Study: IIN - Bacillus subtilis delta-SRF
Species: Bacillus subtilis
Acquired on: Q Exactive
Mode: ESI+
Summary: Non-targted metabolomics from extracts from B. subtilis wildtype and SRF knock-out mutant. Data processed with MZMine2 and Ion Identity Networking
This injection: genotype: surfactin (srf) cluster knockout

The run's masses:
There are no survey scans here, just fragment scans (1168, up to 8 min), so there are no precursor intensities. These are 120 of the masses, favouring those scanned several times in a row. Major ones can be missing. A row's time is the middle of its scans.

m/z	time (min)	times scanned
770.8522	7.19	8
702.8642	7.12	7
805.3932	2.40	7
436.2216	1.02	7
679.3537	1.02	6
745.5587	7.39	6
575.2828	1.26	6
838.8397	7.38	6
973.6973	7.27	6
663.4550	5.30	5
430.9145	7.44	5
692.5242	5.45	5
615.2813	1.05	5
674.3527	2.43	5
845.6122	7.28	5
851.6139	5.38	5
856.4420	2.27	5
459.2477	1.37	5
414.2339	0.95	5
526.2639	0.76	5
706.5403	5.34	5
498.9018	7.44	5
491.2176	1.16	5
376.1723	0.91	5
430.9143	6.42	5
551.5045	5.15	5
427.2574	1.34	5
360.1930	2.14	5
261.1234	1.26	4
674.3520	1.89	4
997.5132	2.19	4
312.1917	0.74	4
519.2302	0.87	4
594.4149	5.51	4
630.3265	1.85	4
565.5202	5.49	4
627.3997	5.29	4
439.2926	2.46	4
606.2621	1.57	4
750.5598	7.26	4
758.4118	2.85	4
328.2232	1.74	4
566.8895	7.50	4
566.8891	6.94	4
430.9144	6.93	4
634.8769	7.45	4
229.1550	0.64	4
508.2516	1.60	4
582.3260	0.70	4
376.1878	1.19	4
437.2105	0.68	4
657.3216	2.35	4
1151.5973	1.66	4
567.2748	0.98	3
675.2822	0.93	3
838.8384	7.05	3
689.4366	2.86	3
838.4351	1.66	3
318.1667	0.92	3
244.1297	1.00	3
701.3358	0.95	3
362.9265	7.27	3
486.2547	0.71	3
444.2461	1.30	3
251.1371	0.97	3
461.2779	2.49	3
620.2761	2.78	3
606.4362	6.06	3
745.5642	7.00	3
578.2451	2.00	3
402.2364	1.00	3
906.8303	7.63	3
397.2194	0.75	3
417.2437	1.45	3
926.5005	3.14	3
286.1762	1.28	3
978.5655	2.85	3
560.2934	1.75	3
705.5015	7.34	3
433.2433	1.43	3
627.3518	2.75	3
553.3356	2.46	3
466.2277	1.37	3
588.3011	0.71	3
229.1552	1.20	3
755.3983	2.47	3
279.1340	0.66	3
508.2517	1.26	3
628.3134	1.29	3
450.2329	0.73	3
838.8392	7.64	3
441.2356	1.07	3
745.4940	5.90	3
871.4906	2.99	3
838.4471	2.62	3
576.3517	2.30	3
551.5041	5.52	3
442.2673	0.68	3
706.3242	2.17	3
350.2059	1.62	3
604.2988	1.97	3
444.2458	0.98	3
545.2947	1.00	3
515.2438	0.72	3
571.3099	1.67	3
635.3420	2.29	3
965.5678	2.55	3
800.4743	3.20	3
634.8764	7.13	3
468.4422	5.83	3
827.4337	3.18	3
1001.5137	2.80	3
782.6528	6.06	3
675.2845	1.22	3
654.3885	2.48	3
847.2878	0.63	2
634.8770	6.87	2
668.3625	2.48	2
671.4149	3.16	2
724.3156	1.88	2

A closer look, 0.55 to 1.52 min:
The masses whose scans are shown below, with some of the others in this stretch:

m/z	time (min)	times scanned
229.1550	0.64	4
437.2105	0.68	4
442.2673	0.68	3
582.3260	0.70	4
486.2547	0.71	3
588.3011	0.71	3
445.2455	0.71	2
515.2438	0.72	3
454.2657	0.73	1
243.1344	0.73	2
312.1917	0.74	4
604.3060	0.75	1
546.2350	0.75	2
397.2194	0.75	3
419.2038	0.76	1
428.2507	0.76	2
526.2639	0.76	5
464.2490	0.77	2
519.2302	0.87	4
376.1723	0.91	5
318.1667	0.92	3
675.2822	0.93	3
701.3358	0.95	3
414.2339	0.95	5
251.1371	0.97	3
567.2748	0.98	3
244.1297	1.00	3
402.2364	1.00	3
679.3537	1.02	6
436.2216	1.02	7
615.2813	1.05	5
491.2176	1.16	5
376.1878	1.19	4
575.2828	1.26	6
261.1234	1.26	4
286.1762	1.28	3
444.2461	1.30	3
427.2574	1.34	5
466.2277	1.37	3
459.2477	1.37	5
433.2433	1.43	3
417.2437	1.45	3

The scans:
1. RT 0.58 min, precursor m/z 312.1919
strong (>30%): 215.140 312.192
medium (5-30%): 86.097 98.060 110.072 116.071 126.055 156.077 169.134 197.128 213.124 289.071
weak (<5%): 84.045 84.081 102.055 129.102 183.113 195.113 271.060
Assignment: The ion is C15H26N3O4+. Possibly formed in the source.
Peaks: m/z 84.045 C4H6NO+; m/z 84.081 C5H10N+; m/z 86.097 C5H12N+; m/z 98.060 C5H8NO+; m/z 102.055 C4H8NO2+; m/z 110.072 C5H8N3+; m/z 116.071 C5H10NO2+ (C10H16N2O2 lost); m/z 126.055 C6H8NO2+ (C9H18N2O2 lost); m/z 129.102 C6H13N2O+ (C9H13NO3 lost); m/z 156.077 C6H10N3O2+ (C9H16O2 lost); m/z 169.134 C9H17N2O+ (C6H9NO3 lost); m/z 195.113 C10H15N2O2+ (C5H11NO2 lost); m/z 197.128 C10H17N2O2+ (C5H9NO2 lost); m/z 213.124 C10H17N2O3+ (C5H9NO lost); m/z 215.140 C10H19N2O3+ (C5H7NO lost); m/z 312.192 C15H26N3O4+ (precursor)

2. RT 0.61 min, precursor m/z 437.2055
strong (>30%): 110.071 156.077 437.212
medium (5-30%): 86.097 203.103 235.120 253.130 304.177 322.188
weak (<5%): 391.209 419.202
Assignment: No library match. No confident formula. Fragments with one fitting formula: 156.077 C6H10N3O2+, 110.071 C5H8N3+, 86.097 C5H12N+. Often a marker: 110.071 (histidine immonium), 86.097 (leucine or isoleucine immonium); isomers are possible.

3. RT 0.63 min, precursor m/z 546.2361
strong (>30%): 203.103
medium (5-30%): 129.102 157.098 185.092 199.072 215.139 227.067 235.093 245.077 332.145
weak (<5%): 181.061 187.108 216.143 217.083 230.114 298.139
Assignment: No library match. Ranked ion formulas (unconfirmed): C29H32N5O6+, score 0.17. Fragments with one fitting formula: 157.098 C7H13N2O2+, 129.102 C6H13N2O+.

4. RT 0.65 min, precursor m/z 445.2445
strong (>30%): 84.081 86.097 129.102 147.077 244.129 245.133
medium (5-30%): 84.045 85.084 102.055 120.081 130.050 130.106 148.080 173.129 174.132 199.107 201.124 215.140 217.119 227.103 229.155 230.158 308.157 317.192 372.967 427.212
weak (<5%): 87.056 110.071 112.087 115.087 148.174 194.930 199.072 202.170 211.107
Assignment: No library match. No confident formula. Fragments with one fitting formula: 173.129 C8H17N2O2+, 147.077 C5H11N2O3+, 130.050 C5H8NO3+, 129.102 C6H13N2O+, 120.081 C8H10N+, 102.055 C4H8NO2+, 86.097 C5H12N+, 84.081 C5H10N+, 84.045 C4H6NO+. Often a marker: 86.097 (leucine or isoleucine immonium), 84.081 (lysine or pipecolate immonium); isomers are possible.

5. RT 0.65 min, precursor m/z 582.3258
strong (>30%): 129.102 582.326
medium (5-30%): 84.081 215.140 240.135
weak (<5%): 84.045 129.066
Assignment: The ion is C26H44N7O8+.
Peaks: m/z 84.045 C4H6NO+; m/z 84.081 C5H10N+; m/z 129.066 C5H9N2O2+; m/z 129.102 C6H13N2O+; m/z 215.140 C10H19N2O3+; m/z 240.135 C11H18N3O3+; m/z 582.326 C26H44N7O8+ (precursor)

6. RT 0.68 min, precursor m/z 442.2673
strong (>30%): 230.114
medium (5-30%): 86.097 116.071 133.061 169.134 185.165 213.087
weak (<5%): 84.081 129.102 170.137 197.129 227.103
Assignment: Ion C20H36N5O6+, likely [M+H]+ of C20H35N5O6; structure open.
Peaks: m/z 86.097 C5H12N+; m/z 116.071 C5H10NO2+; m/z 133.061 C4H9N2O3+; m/z 169.134 C9H17N2O+; m/z 185.165 C10H21N2O+; m/z 213.087 C9H13N2O4+; m/z 230.114 C9H16N3O4+

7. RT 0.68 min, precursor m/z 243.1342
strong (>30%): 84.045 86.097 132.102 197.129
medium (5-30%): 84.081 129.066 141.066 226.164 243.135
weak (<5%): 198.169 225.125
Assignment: The ion is C11H19N2O4+.
Peaks: m/z 84.045 C4H6NO+ (C7H13NO3 lost); m/z 84.081 C5H10N+ (C6H9NO4 lost); m/z 86.097 C5H12N+ (C6H7NO4 lost); m/z 129.066 C5H9N2O2+ (C6H10O2 lost); m/z 132.102 C6H14NO2+ (C5H5NO2 lost); m/z 141.066 C6H9N2O2+ (C5H10O2 lost); m/z 197.129 C10H17N2O2+ (CH2O2 lost); m/z 243.135 C11H19N2O4+ (precursor)

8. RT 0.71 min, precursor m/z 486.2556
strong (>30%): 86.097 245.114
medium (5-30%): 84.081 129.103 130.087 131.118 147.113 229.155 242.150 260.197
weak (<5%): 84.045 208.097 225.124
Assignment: Best ion formula, uncertain: C21H36N5O8+.
Peaks: m/z 84.045 C4H6NO+; m/z 84.081 C5H10N+; m/z 86.097 C5H12N+; m/z 129.103 C6H13N2O+; m/z 130.087 C6H12NO2+; m/z 131.118 C6H15N2O+; m/z 147.113 C6H15N2O2+; m/z 208.097 C11H14NO3+; m/z 225.124 C11H17N2O3+; m/z 229.155 C11H21N2O3+; m/z 242.150 C11H20N3O3+; m/z 245.114 C10H17N2O5+; m/z 260.197 C12H26N3O3+

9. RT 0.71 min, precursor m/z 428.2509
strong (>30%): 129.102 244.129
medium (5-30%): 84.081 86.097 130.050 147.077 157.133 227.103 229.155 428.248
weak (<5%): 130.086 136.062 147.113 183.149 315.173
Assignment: Ion C19H34N5O6+, likely [M+H]+ of C19H33N5O6; structure open.
Ranked candidates for C19H33N5O6 [M+H]+: CCC(C)C(NC(=O)C(C)N)C(=O)N1CCCC1C(=O)NC(CCC(N)=O)C(=O)O (in silico) 7%; CC(C)CC(NC(=O)C(C)N)C(=O)N1CCCC1C(=O)NC(CCC(N)=O)C(=O)O (in silico) 5%; not listed 88%
Peaks: m/z 84.081 C5H10N+; m/z 86.097 C5H12N+; m/z 129.102 C6H13N2O+; m/z 130.050 C5H8NO3+; m/z 130.086 C6H12NO2+; m/z 136.062 C5H6N5+; m/z 147.077 C5H11N2O3+; m/z 157.133 C8H17N2O+; m/z 227.103 C10H15N2O4+; m/z 229.155 C11H21N2O3+ (C8H13N3O3 lost); m/z 244.129 C10H18N3O4+ (C9H16N2O2 lost); m/z 428.248 C19H34N5O6+ (precursor)

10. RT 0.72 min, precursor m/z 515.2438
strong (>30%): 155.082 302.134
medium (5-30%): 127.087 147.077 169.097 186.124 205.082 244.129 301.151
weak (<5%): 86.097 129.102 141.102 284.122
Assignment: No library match. No confident formula. Fragments with one fitting formula: 169.097 C8H13N2O2+, 155.082 C7H11N2O2+, 147.077 C5H11N2O3+, 127.087 C6H11N2O+.

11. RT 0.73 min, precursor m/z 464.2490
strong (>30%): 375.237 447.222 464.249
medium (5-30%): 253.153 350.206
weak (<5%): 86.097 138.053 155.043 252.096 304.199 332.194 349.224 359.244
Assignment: Ion C20H35N5NaO6+, likely [M+Na]+ of C20H35N5O6; structure open.
Ranked candidates for C20H35N5O6 [M+Na]+: CC(C)CC(N)C(=O)NC(C(=O)N1CCCC1C(=O)NC(CC(N)=O)C(=O)O)C(C)C (in silico) 13%; CCC(C)C(N)C(=O)NC(C(=O)N1CCCC1C(=O)NC(CC(N)=O)C(=O)O)C(C)C (in silico) 3%; not listed 84%
Peaks: m/z 86.097 C5H12N+; m/z 138.053 C5H9NNaO2+; m/z 155.043 C4H8N2NaO3+; m/z 252.096 C9H15N3NaO4+; m/z 253.153 C11H22N2NaO3+; m/z 349.224 C18H29N4O3+ (C2H6NNaO3 lost); m/z 350.206 C16H29N3NaO4+ (C4H6N2O2 lost); m/z 375.237 C18H32N4NaO3+ (C2H3NO3 lost); m/z 447.222 C20H32N4NaO6+ (NH3 lost); m/z 464.249 C20H35N5NaO6+ (precursor)

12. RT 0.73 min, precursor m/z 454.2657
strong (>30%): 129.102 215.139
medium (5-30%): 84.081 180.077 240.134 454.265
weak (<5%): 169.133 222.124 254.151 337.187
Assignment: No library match. No confident formula. Fragments with one fitting formula: 129.102 C6H13N2O+, 84.081 C5H10N+.

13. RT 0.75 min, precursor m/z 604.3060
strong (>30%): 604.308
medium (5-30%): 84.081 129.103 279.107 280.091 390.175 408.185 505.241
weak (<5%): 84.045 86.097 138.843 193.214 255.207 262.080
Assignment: Ion C26H43N7NaO8+, likely [M+Na]+ of C26H43N7O8; structure open. Likely class: Polypeptides.
Ranked candidates for C26H43N7O8 [M+Na]+: CC(C)C(NC(=O)C1CCCN1C(=O)C(CCCCN)NC(=O)C(CCC(N)=O)NC(=O)C1CCC(=O)N1)C(=O)O (in silico) 14%; not listed 86%
Peaks: m/z 84.045 C4H6NO+; m/z 84.081 C5H10N+; m/z 86.097 C5H12N+; m/z 129.103 C6H13N2O+; m/z 255.207 C14H27N2O2+; m/z 262.080 C10H13N3NaO4+; m/z 280.091 C10H15N3NaO5+; m/z 505.241 C23H33N6O7+; m/z 604.308 C26H43N7NaO8+ (precursor)

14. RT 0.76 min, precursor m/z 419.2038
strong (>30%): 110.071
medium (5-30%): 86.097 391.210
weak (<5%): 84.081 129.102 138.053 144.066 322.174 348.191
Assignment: Ion C17H28N6NaO5+, likely [M+Na]+ of C17H28N6O5; structure open. Another ion of the same compound would help confirm this.
Peaks: m/z 84.081 C5H10N+; m/z 86.097 C5H12N+; m/z 110.071 C5H8N3+; m/z 322.174 C14H25N3NaO4+ (C3H3N3O lost)

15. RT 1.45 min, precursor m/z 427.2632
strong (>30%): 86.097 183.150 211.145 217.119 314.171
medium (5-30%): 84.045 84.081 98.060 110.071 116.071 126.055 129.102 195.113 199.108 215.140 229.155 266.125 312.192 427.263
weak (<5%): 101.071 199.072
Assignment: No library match. Ranked ion formulas (unconfirmed): C22H39N2O4S+, score 0.57. If right, neutral C22H38N2O4S, [M+H]+. Assuming C22H39N2O4S+: assigned ions: 229.155 C11H21N2O3+, 217.119 C9H17N2O4+, 215.140 C10H19N2O3+, 211.145 C11H19N2O2+, 199.108 C9H15N2O3+, 199.072 C8H11N2O4+, 195.113 C10H15N2O2+, 183.150 C10H19N2O+, 129.102 C6H13N2O+, 126.055 C6H8NO2+, 116.071 C5H10NO2+, 101.071 C4H9N2O+, 98.060 C5H8NO+, 86.097 C5H12N+, 84.081 C5H10N+, 84.045 C4H6NO+.

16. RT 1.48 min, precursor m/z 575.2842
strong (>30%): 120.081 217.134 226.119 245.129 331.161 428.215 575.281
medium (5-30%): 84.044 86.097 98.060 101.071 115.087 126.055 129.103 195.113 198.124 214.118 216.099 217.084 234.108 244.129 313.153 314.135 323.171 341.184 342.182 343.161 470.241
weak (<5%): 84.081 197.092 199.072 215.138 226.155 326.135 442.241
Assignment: [M+H]+ of C27H38N6O8; probably NC(=O)CCC(NC(=O)C1CCCN1C(=O)C1CCCN1C(=O)C(N)Cc1ccccc1)C(=O)NC(CO)C(=O)O or a near isomer.
Peaks: m/z 84.044 C4H6NO+; m/z 84.081 C5H10N+; m/z 86.097 C5H12N+; m/z 98.060 C5H8NO+; m/z 101.071 C4H9N2O+; m/z 115.087 C5H11N2O+; m/z 120.081 C8H10N+; m/z 126.055 C6H8NO2+; m/z 129.103 C6H13N2O+; m/z 195.113 C10H15N2O2+; m/z 197.092 C9H13N2O3+; m/z 198.124 C9H16N3O2+; m/z 214.118 C9H16N3O3+; m/z 216.099 C8H14N3O4+; m/z 217.084 C9H9N6O+; m/z 217.134 C13H17N2O+; m/z 226.119 C10H16N3O3+; m/z 226.155 C11H20N3O2+; m/z 234.108 C8H16N3O5+; m/z 245.129 C14H17N2O2+; m/z 314.135 C13H20N3O6+; m/z 331.161 C13H23N4O6+; m/z 341.184 C15H25N4O5+; m/z 342.182 C19H24N3O3+; m/z 343.161 C14H23N4O6+; m/z 428.215 C18H30N5O7+ (C9H9NO lost); m/z 470.241 C24H32N5O5+ (C3H7NO3 lost); m/z 575.281 C27H39N6O8+ (precursor)

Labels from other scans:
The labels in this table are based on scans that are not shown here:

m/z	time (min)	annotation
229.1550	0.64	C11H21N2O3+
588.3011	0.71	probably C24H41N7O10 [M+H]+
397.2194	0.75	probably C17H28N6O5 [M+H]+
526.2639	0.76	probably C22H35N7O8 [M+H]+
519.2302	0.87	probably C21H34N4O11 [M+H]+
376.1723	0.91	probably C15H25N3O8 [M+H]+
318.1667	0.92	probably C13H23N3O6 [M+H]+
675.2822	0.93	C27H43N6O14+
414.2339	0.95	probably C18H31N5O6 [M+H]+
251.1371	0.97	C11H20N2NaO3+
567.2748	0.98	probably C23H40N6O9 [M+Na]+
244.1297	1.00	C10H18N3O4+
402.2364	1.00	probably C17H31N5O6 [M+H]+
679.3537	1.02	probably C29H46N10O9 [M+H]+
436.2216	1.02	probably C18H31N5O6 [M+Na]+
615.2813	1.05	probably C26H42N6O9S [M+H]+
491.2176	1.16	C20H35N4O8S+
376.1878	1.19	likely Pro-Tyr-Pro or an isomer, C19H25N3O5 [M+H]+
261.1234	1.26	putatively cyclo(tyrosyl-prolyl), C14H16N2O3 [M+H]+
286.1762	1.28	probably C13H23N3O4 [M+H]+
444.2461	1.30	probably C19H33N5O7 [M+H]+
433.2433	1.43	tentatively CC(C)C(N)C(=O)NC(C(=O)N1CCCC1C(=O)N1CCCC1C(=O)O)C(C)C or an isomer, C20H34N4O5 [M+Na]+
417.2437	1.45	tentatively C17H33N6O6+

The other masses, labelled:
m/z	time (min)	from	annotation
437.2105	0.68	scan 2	not assigned
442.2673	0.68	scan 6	probably C20H35N5O6 [M+H]+
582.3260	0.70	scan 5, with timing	probably [M+H]+ of the molecule that gives 604.3060 (C26H43N7O8)
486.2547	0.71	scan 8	tentatively C21H36N5O8+
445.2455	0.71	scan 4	not assigned
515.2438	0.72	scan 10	not assigned
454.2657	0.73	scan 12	not assigned
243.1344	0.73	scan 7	C11H19N2O4+
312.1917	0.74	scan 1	C15H26N3O4+
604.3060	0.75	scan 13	probably C26H43N7O8 [M+Na]+
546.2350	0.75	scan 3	not assigned
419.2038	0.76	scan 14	probably C17H28N6O5 [M+Na]+
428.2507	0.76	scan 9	probably C19H33N5O6 [M+H]+
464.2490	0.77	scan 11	probably C20H35N5O6 [M+Na]+
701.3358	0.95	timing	probably [M+Na]+ of the molecule that gives 679.3537 (C29H46N10O9)
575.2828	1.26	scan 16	likely NC(=O)CCC(NC(=O)C1CCCN1C(=O)C1CCCN1C(=O)C(N)Cc1ccccc1)C(=O)NC(CO)C(=O)O or an isomer, C27H38N6O8 [M+H]+
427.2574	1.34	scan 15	not assigned
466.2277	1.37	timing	probably [M+Na]+ of the molecule that gives 444.2461 (C19H33N5O7)
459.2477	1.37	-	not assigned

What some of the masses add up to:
- At 0.75 min, 2 masses probably come from one molecule, C26H43N7O8: 604.3060 [M+Na]+ and 582.3260 [M+H]+.
- At 1.02 min, 2 masses probably come from one molecule, C29H46N10O9: 679.3537 [M+H]+ and 701.3358 [M+Na]+.
- At 1.30 min, 2 masses probably come from one molecule, C19H33N5O7: 444.2461 [M+H]+ and 466.2277 [M+Na]+.